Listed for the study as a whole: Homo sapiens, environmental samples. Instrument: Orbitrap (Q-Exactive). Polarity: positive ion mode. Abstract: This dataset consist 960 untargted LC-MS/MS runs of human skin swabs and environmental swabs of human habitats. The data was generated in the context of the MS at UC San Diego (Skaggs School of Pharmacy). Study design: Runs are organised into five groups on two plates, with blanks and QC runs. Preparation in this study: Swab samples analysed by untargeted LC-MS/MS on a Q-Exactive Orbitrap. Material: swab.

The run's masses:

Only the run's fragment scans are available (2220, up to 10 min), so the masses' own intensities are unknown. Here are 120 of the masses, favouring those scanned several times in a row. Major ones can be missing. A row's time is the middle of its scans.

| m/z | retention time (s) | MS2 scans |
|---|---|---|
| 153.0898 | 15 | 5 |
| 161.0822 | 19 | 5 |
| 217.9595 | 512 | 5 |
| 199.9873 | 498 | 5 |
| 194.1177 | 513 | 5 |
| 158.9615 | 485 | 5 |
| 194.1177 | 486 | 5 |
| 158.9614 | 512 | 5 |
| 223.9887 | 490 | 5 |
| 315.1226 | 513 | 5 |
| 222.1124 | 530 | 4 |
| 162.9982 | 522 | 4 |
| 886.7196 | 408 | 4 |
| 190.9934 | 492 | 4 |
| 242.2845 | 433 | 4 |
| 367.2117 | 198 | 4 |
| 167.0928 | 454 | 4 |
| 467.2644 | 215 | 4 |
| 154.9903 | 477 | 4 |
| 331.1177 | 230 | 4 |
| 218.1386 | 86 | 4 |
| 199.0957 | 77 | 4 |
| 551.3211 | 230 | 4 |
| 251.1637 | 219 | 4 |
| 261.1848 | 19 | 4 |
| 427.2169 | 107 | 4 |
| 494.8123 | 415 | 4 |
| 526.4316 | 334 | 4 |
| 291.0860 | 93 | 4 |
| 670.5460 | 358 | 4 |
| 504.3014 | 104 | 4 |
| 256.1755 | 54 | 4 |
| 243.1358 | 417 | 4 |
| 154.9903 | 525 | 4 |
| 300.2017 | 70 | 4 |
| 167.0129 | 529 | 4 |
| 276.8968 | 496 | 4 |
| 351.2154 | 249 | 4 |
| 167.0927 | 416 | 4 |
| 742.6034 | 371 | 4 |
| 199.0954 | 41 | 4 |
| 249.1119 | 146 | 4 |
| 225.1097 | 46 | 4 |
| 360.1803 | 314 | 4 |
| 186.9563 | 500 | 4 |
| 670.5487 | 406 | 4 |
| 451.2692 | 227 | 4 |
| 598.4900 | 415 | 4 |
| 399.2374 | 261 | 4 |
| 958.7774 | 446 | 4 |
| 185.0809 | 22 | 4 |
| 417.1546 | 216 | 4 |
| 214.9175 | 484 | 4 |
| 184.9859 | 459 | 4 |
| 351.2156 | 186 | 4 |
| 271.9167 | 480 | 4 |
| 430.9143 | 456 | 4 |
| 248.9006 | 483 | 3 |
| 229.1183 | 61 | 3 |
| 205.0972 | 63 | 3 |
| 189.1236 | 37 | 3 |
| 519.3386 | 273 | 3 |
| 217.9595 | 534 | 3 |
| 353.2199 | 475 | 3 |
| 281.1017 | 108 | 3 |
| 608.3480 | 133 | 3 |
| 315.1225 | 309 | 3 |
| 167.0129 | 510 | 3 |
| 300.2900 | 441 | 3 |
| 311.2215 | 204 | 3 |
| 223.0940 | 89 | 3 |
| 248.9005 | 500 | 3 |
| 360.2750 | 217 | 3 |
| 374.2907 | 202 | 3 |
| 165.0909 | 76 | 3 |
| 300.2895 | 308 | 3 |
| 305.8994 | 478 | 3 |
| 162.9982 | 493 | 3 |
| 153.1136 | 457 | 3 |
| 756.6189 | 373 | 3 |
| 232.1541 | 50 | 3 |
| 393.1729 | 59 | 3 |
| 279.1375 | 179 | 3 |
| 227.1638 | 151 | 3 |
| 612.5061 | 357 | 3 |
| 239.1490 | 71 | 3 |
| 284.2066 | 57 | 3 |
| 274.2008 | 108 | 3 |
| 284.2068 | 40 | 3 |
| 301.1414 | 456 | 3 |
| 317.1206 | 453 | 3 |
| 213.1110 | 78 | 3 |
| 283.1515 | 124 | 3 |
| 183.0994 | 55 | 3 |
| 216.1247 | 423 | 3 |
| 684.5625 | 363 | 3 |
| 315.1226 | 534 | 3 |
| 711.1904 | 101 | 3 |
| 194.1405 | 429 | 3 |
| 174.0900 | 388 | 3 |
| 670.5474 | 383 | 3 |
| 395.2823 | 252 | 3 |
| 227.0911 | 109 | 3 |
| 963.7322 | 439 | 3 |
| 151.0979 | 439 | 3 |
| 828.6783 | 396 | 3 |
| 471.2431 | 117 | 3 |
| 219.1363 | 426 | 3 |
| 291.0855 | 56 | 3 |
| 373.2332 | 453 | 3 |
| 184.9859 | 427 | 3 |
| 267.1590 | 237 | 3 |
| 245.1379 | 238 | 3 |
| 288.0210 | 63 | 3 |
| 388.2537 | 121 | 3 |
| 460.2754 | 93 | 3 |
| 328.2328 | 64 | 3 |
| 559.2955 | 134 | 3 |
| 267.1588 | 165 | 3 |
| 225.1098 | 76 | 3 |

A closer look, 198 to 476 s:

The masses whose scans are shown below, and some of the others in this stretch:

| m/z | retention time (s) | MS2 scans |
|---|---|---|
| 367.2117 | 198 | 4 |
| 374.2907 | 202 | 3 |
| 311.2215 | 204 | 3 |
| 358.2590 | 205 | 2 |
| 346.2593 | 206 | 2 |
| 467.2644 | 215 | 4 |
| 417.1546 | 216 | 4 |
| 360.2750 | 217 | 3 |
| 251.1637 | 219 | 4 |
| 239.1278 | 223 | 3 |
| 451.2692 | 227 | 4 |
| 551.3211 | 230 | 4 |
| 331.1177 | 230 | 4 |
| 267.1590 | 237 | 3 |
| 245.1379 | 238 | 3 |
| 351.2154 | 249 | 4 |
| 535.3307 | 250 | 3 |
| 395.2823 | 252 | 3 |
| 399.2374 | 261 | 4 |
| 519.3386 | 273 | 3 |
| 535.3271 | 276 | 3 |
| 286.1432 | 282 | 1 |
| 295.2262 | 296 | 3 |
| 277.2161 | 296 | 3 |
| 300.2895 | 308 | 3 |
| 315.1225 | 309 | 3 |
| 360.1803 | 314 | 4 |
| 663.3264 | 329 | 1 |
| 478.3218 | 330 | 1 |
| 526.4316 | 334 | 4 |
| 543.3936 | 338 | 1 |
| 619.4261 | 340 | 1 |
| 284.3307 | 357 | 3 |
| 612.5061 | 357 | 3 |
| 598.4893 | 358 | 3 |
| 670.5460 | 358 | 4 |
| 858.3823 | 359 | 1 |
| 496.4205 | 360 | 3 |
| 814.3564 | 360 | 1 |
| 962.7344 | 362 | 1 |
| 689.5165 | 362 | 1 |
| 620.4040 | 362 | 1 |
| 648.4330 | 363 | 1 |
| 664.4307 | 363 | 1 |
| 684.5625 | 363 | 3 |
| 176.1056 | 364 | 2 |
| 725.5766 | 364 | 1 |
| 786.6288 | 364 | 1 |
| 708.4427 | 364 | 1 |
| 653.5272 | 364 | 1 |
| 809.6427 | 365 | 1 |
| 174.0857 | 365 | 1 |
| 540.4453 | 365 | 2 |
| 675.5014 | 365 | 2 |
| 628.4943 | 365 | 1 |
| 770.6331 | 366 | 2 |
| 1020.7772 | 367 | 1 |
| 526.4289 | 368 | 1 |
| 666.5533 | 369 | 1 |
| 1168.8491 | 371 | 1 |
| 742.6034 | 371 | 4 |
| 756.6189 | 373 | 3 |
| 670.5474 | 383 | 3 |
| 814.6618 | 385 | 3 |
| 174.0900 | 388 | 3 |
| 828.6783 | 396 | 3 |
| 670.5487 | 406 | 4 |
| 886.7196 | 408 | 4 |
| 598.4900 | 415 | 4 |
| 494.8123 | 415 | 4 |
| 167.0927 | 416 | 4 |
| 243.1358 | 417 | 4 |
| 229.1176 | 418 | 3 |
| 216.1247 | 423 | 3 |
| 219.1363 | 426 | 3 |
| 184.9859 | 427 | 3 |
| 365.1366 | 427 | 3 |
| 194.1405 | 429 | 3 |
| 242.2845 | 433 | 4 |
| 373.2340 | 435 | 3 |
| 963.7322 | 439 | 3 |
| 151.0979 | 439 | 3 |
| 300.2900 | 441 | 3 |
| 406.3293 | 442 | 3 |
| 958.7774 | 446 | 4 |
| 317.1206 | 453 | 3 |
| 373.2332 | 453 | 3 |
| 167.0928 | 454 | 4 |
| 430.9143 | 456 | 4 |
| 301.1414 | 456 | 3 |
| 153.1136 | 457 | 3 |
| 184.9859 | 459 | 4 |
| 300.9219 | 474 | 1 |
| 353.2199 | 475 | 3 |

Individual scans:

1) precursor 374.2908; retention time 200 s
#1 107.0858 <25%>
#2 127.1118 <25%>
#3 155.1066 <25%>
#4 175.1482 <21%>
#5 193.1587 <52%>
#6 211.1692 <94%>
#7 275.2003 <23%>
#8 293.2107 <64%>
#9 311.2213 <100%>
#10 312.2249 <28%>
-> Best ion formula, uncertain: C20H40NO5+. This scan alone may not settle the call. Confidence 0.85.
Peak formulas, by exact mass:
311.2213: C18H31O4+
293.2107: C18H29O3+
275.2003: C18H27O2+
211.1692: C13H23O2+ loss of C7H17NO3
193.1587: C13H21O+
175.1482: C13H19+
155.1066: C9H15O2+
127.1118: C8H15O+
107.0858: C8H11+

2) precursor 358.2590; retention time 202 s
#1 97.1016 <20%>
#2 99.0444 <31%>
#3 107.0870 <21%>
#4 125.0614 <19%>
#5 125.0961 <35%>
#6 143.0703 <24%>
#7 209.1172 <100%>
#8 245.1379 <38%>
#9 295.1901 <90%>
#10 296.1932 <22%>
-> Best ion formula, uncertain: C19H36NO5+. This scan alone may not settle the call. Confidence 0.79.
Peak formulas, by exact mass:
295.1901: C17H27O4+
245.1379: C12H21O5+ loss of C7H15N
143.0703: C7H11O3+
125.0961: C8H13O+
99.0444: C5H7O2+
97.1016: C7H13+

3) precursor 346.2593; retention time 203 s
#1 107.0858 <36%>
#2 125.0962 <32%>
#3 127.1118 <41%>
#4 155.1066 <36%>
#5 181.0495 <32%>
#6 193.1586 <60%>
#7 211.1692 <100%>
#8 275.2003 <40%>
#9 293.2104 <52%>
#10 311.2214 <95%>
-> Likely formula C18H32O5 ([M+NH4]+, ion C18H36NO5+). Confidence 0.90.
Peak formulas, by exact mass:
311.2214: C18H31O4+ loss of H2O + NH3
293.2104: C18H29O3+ loss of 2 H2O + NH3
275.2003: C18H27O2+
211.1692: C13H23O2+ loss of C5H13NO3
155.1066: C9H15O2+ loss of C9H21NO3
127.1118: C8H15O+
125.0962: C8H13O+
107.0858: C8H11+

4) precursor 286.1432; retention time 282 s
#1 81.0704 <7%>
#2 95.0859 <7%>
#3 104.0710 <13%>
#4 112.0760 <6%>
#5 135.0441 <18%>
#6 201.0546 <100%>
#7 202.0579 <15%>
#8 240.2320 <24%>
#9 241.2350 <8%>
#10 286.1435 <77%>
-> Likely Piperine, O=C(C=CC=Cc1ccc2c(c1)OCO2)N1CCCCC1 or a close isomer (C17H19NO3, [M+H]+). Confidence 0.87. Likely class: Benzodioxoles.
Ranked candidates for C17H19NO3 [M+H]+:
Piperine, O=C(C=CC=Cc1ccc2c(c1)OCO2)N1CCCCC1: 48%
not listed: 52%
Peak formulas, by exact mass:
286.1435: C17H20NO3+ precursor
201.0546: C12H9O3+ loss of C5H11N
135.0441: C8H7O2+ loss of C9H13NO
112.0760: C6H10NO+ loss of C11H10O2
104.0710: C4H10NO2+ loss of C13H10O
95.0859: C7H11+ loss of C10H9NO3
81.0704: C6H9+

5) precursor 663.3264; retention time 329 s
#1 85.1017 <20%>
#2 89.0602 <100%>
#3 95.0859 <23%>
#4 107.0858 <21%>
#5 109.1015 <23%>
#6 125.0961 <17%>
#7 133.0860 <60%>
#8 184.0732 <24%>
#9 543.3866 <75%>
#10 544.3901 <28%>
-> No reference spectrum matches. No confident formula. By mass alone: 133.0860 C6H13O3+, 125.0961 C8H13O+, 109.1015 C8H13+, 107.0858 C8H11+, 95.0859 C7H11+, 89.0602 C4H9O2+, 85.1017 C6H13+. Often a marker: 133.0860 (polyethylene glycol unit), 89.0602 (polyethylene glycol unit); isomers are possible.

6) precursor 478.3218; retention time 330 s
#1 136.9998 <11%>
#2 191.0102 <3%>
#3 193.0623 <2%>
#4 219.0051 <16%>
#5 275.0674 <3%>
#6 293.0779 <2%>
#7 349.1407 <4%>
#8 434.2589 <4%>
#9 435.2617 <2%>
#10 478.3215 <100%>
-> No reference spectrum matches. No confident formula.

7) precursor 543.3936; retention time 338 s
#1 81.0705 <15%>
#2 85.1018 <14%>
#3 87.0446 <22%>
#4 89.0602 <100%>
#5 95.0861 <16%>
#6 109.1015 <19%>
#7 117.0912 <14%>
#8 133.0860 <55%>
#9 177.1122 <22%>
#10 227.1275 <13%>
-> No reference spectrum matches. No confident formula. By mass alone: 133.0860 C6H13O3+, 117.0912 C6H13O2+, 109.1015 C8H13+, 95.0861 C7H11+, 89.0602 C4H9O2+, 87.0446 C4H7O2+, 85.1018 C6H13+, 81.0705 C6H9+. Often a marker: 133.0860 (polyethylene glycol unit), 89.0602 (polyethylene glycol unit); isomers are possible.

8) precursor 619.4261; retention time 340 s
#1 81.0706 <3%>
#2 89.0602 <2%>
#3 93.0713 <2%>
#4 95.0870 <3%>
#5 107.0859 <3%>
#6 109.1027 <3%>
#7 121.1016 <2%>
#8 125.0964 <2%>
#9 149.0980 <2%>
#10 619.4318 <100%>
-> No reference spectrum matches. No confident formula. By mass alone: 125.0964 C8H13O+, 121.1016 C9H13+, 107.0859 C8H11+, 89.0602 C4H9O2+, 81.0706 C6H9+. Often a marker: 89.0602 (polyethylene glycol unit); isomers are possible.

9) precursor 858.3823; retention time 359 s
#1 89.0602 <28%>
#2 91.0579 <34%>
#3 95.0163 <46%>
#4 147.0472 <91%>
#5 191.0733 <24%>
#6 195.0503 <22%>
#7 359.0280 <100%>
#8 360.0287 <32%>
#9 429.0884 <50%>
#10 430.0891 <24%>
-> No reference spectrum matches. No confident formula. By mass alone: 89.0602 C4H9O2+. Often a marker: 89.0602 (polyethylene glycol unit); isomers are possible.

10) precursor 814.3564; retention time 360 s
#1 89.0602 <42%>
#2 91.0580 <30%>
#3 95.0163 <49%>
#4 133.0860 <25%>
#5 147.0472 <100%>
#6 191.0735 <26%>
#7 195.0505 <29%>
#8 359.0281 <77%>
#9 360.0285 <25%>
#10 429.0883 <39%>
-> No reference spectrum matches. No confident formula. By mass alone: 133.0860 C6H13O3+, 89.0602 C4H9O2+. Often a marker: 133.0860 (polyethylene glycol unit), 89.0602 (polyethylene glycol unit); isomers are possible.

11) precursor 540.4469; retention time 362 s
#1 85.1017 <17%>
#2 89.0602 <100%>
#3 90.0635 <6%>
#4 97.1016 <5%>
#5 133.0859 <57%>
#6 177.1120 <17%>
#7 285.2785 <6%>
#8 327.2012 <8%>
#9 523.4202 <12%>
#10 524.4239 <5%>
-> [M+NH4]+ of C28H58O8; a weak lead is CCCCCCCCCCCCCCOCCOCCOCCOCCOCCOCCOCCO or something close to it. Confidence 0.53. Likely class: Organooxygen compounds.
Peak formulas, by exact mass:
523.4202: C28H59O8+ loss of NH3
327.2012: C14H31O8+
285.2785: C18H37O2+
97.1016: C7H13+
85.1017: C6H13+

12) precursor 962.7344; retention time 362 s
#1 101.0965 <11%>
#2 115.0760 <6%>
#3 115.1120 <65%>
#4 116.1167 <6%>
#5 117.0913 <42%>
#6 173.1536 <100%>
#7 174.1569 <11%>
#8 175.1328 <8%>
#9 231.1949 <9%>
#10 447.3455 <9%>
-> Best ion formula, uncertain: C49H104NO16+. Confidence 0.50.
Ranked candidates for C49H100O16 [M+NH4]+:
CCCCOCC(C)OCC(C)OCC(C)OCC(C)OCC(C)OCC(C)OCC(C)OCC(C)OCC(C)OCC(C)OCC(C)OCC(C)OCC(C)OCC(C)OCC(C)O (in silico): 13%
not listed: 87%
Peak formulas, by exact mass:
447.3455: C28H47O4+
231.1949: C13H27O3+
175.1328: C9H19O3+
173.1536: C10H21O2+
117.0913: C6H13O2+
115.1120: C7H15O+
115.0760: C6H11O2+
101.0965: C6H13O+

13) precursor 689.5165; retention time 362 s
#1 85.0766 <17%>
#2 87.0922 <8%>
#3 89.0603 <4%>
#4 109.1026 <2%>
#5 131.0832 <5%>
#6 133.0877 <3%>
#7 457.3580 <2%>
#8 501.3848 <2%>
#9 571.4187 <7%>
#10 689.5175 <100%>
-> The ion is C36H74NaO10+. This ion alone may not settle the call.

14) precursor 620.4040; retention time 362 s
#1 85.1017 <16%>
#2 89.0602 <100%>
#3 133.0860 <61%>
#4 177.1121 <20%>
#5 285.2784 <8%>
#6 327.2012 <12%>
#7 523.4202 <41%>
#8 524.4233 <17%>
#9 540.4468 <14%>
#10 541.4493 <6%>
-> Likely CCCCCCCCCCCCCCOCCOCCOCCOCCOCCOCCOCCOS(=O)(=O)O or a close isomer (C28H58O11S, [M+NH4]+). Confidence 0.71. Likely class: Organic sulfuric acids and derivatives.
Peak formulas, by exact mass:
523.4202: C28H59O8+ loss of H3NO3S
327.2012: C14H31O8+
285.2784: C18H37O2+
177.1121: C8H17O4+
133.0860: C6H13O3+
89.0602: C4H9O2+
85.1017: C6H13+

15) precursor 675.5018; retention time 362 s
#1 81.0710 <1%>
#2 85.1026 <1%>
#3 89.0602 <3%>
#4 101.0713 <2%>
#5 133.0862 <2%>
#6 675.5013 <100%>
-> [M+Na]+ of C35H72O10; a weak lead is CCCCCCCCCCCCCCOCC(C)OCC(C)OCC(C)OCCOCCOCCOCCOCCOCCO or something close to it. Confidence 0.51. Likely class: Organooxygen compounds. This ion alone may not settle the call.

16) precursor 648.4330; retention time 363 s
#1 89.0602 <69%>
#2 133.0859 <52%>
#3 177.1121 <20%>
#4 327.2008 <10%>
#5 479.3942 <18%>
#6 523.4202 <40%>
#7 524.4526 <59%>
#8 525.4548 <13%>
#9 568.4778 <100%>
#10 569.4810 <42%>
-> Best ion formula, uncertain: C33H62NO11+. This spectrum alone may not be enough to confirm it.

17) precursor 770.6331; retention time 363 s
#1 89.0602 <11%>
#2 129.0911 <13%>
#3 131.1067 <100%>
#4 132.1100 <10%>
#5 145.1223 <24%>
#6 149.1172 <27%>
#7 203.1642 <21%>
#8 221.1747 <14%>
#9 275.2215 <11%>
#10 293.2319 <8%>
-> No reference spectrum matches. No confident formula. By mass alone: 149.1172 C7H17O3+, 131.1067 C7H15O2+, 129.0911 C7H13O2+, 89.0602 C4H9O2+.

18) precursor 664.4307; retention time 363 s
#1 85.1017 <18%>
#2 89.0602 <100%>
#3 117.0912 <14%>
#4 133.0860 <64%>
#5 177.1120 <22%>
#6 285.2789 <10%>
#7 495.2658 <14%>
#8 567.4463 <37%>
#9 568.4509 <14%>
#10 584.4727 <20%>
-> Likely formula C30H62O12S ([M+NH4]+, ion C30H66NO12S+). Confidence 0.90. Likely class: Organic sulfuric acids and derivatives.
Ranked candidates for C30H62O12S [M+NH4]+:
CCCCCCCCCCCCCCOCCOCCOCCOCCOCCOCCOCCOCCOS(=O)(=O)O: 50%
not listed: 50%
Peak formulas, by exact mass:
567.4463: C30H63O9+ loss of H3NO3S
285.2789: C18H37O2+
177.1120: C8H17O4+
133.0860: C6H13O3+
117.0912: C6H13O2+
89.0602: C4H9O2+
85.1017: C6H13+

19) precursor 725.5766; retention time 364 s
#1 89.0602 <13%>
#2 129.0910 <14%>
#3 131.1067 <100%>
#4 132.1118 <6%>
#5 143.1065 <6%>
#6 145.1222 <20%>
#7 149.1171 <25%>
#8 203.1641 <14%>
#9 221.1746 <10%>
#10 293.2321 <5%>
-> Best ion formula, uncertain: C39H81O11+. This ion alone may not settle the call. Confidence 0.51.
Peak formulas, by exact mass:
293.2321: C15H33O5+
221.1746: C11H25O4+
203.1641: C11H23O3+
149.1171: C7H17O3+
145.1222: C8H17O2+
143.1065: C8H15O2+
131.1067: C7H15O2+
129.0910: C7H13O2+

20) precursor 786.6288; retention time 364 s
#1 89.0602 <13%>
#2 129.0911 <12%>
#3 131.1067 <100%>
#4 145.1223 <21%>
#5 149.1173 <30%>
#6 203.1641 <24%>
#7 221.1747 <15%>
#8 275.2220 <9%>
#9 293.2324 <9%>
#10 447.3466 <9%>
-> [M+NH4]+ of C41H84O12; a weak lead is CCCCCCCCCCCCCCOCC(C)OCC(C)OCC(C)OCC(C)OCC(C)OCCOCCOCCOCCOCCOCCO or something close to it. Confidence 0.50. Likely class: Organooxygen compounds. This scan alone may not settle the call.
Ranked candidates for C41H84O12 [M+NH4]+:
CCCCCCCCCCCCCCOCC(C)OCC(C)OCC(C)OCC(C)OCC(C)OCCOCCOCCOCCOCCOCCO: 10%
not listed: 90%
Peak formulas, by exact mass:
293.2324: C15H33O5+
275.2220: C15H31O4+
221.1747: C11H25O4+
203.1641: C11H23O3+
149.1173: C7H17O3+
145.1223: C8H17O2+
131.1067: C7H15O2+
129.0911: C7H13O2+

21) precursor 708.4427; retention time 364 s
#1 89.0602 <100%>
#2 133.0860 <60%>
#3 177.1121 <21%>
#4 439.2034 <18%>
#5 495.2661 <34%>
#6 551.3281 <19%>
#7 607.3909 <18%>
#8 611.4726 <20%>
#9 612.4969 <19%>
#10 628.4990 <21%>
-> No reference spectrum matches. Formula candidates: C35H67NO11P+, score 0.20. By mass alone: 133.0860 C6H13O3+, 89.0602 C4H9O2+. Often a marker: 133.0860 (polyethylene glycol unit), 89.0602 (polyethylene glycol unit); isomers are possible.

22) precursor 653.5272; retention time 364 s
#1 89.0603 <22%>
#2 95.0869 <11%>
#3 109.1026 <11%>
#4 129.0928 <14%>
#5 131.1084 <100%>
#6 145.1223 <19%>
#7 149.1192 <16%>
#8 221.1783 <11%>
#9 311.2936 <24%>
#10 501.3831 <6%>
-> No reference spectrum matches. No confident formula. By mass alone: 145.1223 C8H17O2+, 89.0603 C4H9O2+. Often a marker: 89.0603 (polyethylene glycol unit); isomers are possible.

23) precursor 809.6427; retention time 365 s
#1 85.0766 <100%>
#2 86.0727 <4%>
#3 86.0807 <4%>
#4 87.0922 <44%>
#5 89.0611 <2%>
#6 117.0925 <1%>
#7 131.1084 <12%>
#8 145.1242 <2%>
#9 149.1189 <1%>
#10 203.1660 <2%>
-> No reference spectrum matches. No confident formula. By mass alone: 87.0922 C4H11N2+, 85.0766 C4H9N2+.

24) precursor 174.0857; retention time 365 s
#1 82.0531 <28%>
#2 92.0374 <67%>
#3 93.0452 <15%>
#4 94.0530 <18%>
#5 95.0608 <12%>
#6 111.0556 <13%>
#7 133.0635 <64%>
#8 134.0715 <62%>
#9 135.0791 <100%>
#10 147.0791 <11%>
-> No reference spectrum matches. No confident formula. By mass alone: 111.0556 C5H7N2O+.

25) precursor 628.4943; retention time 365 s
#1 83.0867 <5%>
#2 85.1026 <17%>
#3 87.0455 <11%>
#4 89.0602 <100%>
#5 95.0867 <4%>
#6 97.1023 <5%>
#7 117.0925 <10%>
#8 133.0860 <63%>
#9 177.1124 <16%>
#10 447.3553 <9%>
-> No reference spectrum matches. No confident formula. By mass alone: 133.0860 C6H13O3+, 89.0602 C4H9O2+. Often a marker: 133.0860 (polyethylene glycol unit), 89.0602 (polyethylene glycol unit); isomers are possible.

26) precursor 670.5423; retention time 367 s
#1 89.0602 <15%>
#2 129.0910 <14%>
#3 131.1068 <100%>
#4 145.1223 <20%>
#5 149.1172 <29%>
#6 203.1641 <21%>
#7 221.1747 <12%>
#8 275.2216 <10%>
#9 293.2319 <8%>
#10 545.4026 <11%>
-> Best ion formula, uncertain: C35H76NO10+. This scan alone may not settle the call. Confidence 0.65.
Peak formulas, by exact mass:
293.2319: C15H33O5+
275.2216: C15H31O4+
221.1747: C11H25O4+
203.1641: C11H23O3+
149.1172: C7H17O3+
145.1223: C8H17O2+
131.1068: C7H15O2+
129.0910: C7H13O2+

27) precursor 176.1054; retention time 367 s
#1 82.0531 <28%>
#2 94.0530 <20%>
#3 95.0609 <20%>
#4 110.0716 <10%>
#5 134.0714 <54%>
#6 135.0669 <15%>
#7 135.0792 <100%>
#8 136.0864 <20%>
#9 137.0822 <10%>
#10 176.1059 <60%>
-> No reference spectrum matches. No confident formula. By mass alone: 137.0822 C6H9N4+, 136.0864 C7H10N3+, 135.0669 C6H7N4+, 134.0714 C7H8N3+, 110.0716 C5H8N3+.

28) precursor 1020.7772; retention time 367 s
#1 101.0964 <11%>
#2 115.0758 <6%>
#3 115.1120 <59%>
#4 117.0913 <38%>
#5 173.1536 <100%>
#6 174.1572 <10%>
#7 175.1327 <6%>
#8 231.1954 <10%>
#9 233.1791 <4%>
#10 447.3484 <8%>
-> Best ion formula, uncertain: C52H110NO17+. Confidence 0.64.
Ranked candidates for C52H106O17 [M+NH4]+:
CCCCOCC(C)OCC(C)OCC(C)OCC(C)OCC(C)OCC(C)OCC(C)OCC(C)OCC(C)OCC(C)OCC(C)OCC(C)OCC(C)OCC(C)OCC(C)OCC(C)O: 48%
not listed: 52%
Peak formulas, by exact mass:
447.3484: C28H47O4+
231.1954: C13H27O3+
175.1327: C9H19O3+
173.1536: C10H21O2+
117.0913: C6H13O2+
115.1120: C7H15O+
115.0758: C6H11O2+
101.0964: C6H13O+

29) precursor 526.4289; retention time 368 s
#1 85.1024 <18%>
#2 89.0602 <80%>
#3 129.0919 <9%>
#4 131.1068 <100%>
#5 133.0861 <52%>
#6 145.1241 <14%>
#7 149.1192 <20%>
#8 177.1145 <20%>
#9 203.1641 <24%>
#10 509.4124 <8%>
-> Best ion formula, uncertain: C27H60NO8+. This scan alone may not settle the call. Confidence 0.66.
Peak formulas, by exact mass:
203.1641: C11H23O3+
131.1068: C7H15O2+
129.0919: C7H13O2+

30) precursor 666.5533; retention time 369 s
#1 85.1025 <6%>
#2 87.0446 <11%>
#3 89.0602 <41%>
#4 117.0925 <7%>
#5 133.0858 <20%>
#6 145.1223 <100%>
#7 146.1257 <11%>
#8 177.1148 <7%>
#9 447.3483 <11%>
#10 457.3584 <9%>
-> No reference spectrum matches. Formula candidates: C36H76NO9+, score 0.11. By mass alone: 89.0602 C4H9O2+, 87.0446 C4H7O2+. Often a marker: 89.0602 (polyethylene glycol unit); isomers are possible.

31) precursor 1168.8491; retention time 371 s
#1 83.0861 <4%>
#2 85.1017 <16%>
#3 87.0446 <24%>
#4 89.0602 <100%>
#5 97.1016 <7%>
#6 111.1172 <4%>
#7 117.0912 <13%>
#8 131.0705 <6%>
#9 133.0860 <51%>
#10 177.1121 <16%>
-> [M+NH4]+ of C58H118O21; a weak lead is CCCCCCCCCCCCCCCCCCOCCOCCOCCOCCOCCOCCOCCOCCOCCOCCOCCOCCOCCOCCOCCOCCOCCOCCOCCOCCO or something close to it. Confidence 0.53.
Peak formulas, by exact mass:
177.1121: C8H17O4+
133.0860: C6H13O3+
131.0705: C6H11O3+
117.0912: C6H13O2+
97.1016: C7H13+
89.0602: C4H9O2+
87.0446: C4H7O2+
85.1017: C6H13+

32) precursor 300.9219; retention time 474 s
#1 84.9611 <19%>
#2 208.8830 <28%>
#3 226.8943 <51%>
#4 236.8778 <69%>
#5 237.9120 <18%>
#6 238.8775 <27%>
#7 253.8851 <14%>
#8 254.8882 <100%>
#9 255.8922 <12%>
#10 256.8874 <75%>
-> Likely inorganic or metal-containing ion. Confidence 0.80.

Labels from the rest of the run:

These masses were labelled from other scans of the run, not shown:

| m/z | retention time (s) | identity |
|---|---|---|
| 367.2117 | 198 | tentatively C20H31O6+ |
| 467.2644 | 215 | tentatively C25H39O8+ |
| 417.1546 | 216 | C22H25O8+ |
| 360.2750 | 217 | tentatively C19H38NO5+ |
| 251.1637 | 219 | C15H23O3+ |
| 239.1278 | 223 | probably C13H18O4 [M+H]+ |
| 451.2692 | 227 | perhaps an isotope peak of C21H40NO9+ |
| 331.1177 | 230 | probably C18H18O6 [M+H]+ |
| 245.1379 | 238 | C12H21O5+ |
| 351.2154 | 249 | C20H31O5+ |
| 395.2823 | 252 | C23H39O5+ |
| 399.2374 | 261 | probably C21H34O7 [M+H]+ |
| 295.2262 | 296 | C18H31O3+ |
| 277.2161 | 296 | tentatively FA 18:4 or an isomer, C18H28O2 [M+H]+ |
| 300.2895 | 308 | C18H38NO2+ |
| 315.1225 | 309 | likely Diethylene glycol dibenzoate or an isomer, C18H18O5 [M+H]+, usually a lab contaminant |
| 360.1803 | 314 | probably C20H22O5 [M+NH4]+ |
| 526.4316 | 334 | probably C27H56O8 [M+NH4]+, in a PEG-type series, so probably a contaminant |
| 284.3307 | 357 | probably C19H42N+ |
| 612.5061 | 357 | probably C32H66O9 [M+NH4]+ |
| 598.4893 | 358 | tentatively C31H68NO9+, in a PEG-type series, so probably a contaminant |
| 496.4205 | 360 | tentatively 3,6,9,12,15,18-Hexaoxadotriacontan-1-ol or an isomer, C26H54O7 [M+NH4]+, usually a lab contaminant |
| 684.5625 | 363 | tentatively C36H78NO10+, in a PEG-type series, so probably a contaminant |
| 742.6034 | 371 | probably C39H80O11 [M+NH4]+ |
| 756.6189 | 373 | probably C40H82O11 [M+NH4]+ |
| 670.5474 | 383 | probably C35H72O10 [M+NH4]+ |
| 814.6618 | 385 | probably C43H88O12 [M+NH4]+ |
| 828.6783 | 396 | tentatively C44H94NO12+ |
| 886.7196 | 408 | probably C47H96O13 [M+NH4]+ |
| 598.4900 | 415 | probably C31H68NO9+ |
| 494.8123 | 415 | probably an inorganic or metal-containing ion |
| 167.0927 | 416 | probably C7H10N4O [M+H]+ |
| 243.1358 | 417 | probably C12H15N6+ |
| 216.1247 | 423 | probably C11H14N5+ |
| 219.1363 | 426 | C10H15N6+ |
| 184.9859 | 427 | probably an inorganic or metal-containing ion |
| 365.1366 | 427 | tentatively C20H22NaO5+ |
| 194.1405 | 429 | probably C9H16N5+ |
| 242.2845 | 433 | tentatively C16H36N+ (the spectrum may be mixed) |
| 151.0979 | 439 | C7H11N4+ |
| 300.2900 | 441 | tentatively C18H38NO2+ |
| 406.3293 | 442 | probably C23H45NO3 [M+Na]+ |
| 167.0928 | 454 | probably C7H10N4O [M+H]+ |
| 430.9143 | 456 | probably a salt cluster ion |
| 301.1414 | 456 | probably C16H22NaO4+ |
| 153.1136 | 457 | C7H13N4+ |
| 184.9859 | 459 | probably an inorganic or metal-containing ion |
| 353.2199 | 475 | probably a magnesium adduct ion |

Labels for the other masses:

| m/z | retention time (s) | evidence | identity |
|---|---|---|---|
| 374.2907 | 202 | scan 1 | tentatively C20H40NO5+ |
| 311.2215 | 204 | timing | probably [M+H-H2O]+ of the molecule that gives 346.2593 (C18H32O5) |
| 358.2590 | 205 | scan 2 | tentatively C19H36NO5+ |
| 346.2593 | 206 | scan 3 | probably C18H32O5 [M+NH4]+ |
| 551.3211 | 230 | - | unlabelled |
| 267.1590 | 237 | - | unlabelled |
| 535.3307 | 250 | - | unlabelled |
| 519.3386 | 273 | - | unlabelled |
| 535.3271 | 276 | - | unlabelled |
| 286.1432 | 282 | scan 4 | likely Piperine or an isomer, C17H19NO3 [M+H]+ |
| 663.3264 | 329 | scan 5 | unlabelled |
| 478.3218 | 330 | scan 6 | unlabelled |
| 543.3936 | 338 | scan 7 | unlabelled |
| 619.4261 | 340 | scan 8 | unlabelled |
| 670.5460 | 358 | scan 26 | tentatively C35H76NO10+ |
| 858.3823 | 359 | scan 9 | unlabelled |
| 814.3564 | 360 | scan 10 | unlabelled |
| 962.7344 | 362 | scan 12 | tentatively C49H104NO16+ |
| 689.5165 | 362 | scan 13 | probably C36H74NaO10+ |
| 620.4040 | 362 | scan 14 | likely CCCCCCCCCCCCCCOCCOCCOCCOCCOCCOCCOCCOS(=O)(=O)O or an isomer, C28H58O11S [M+NH4]+, usually a lab contaminant |
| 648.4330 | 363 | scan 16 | tentatively C33H62NO11+ |
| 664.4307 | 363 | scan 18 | probably C30H62O12S [M+NH4]+, in a PEG-type series, so probably a contaminant |
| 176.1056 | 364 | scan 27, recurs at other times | unlabelled (perhaps background, or a peak's tail) |
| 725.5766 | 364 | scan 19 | tentatively C39H81O11+ |
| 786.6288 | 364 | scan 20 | tentatively CCCCCCCCCCCCCCOCC(C)OCC(C)OCC(C)OCC(C)OCC(C)OCCOCCOCCOCCOCCOCCO or an isomer, C41H84O12 [M+NH4]+, usually a lab contaminant |
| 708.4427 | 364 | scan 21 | unlabelled |
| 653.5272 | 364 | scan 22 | unlabelled |
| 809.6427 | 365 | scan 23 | unlabelled |
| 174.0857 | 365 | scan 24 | unlabelled |
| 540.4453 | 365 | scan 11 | tentatively CCCCCCCCCCCCCCOCCOCCOCCOCCOCCOCCOCCO or an isomer, C28H58O8 [M+NH4]+, usually a lab contaminant |
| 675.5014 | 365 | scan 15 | tentatively CCCCCCCCCCCCCCOCC(C)OCC(C)OCC(C)OCCOCCOCCOCCOCCOCCO or an isomer, C35H72O10 [M+Na]+, usually a lab contaminant |
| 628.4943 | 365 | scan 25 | unlabelled |
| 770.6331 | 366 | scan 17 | unlabelled |
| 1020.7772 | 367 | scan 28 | tentatively C52H110NO17+ |
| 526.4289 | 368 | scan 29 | tentatively C27H60NO8+ |
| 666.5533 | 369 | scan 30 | unlabelled |
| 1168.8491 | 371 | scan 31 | tentatively CCCCCCCCCCCCCCCCCCOCCOCCOCCOCCOCCOCCOCCOCCOCCOCCOCCOCCOCCOCCOCCOCCOCCOCCOCCOCCO or an isomer, C58H118O21 [M+NH4]+, usually a lab contaminant |
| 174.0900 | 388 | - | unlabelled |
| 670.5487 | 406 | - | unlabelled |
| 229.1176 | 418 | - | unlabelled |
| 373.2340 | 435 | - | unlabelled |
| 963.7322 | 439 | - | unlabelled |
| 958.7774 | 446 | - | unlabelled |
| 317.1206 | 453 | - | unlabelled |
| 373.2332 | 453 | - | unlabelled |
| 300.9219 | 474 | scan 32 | probably an inorganic or metal-containing ion |

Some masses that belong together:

- At 206 s, 2 masses probably come from one molecule, C18H32O5: 346.2593 [M+NH4]+ and 311.2215 [M+H-H2O]+.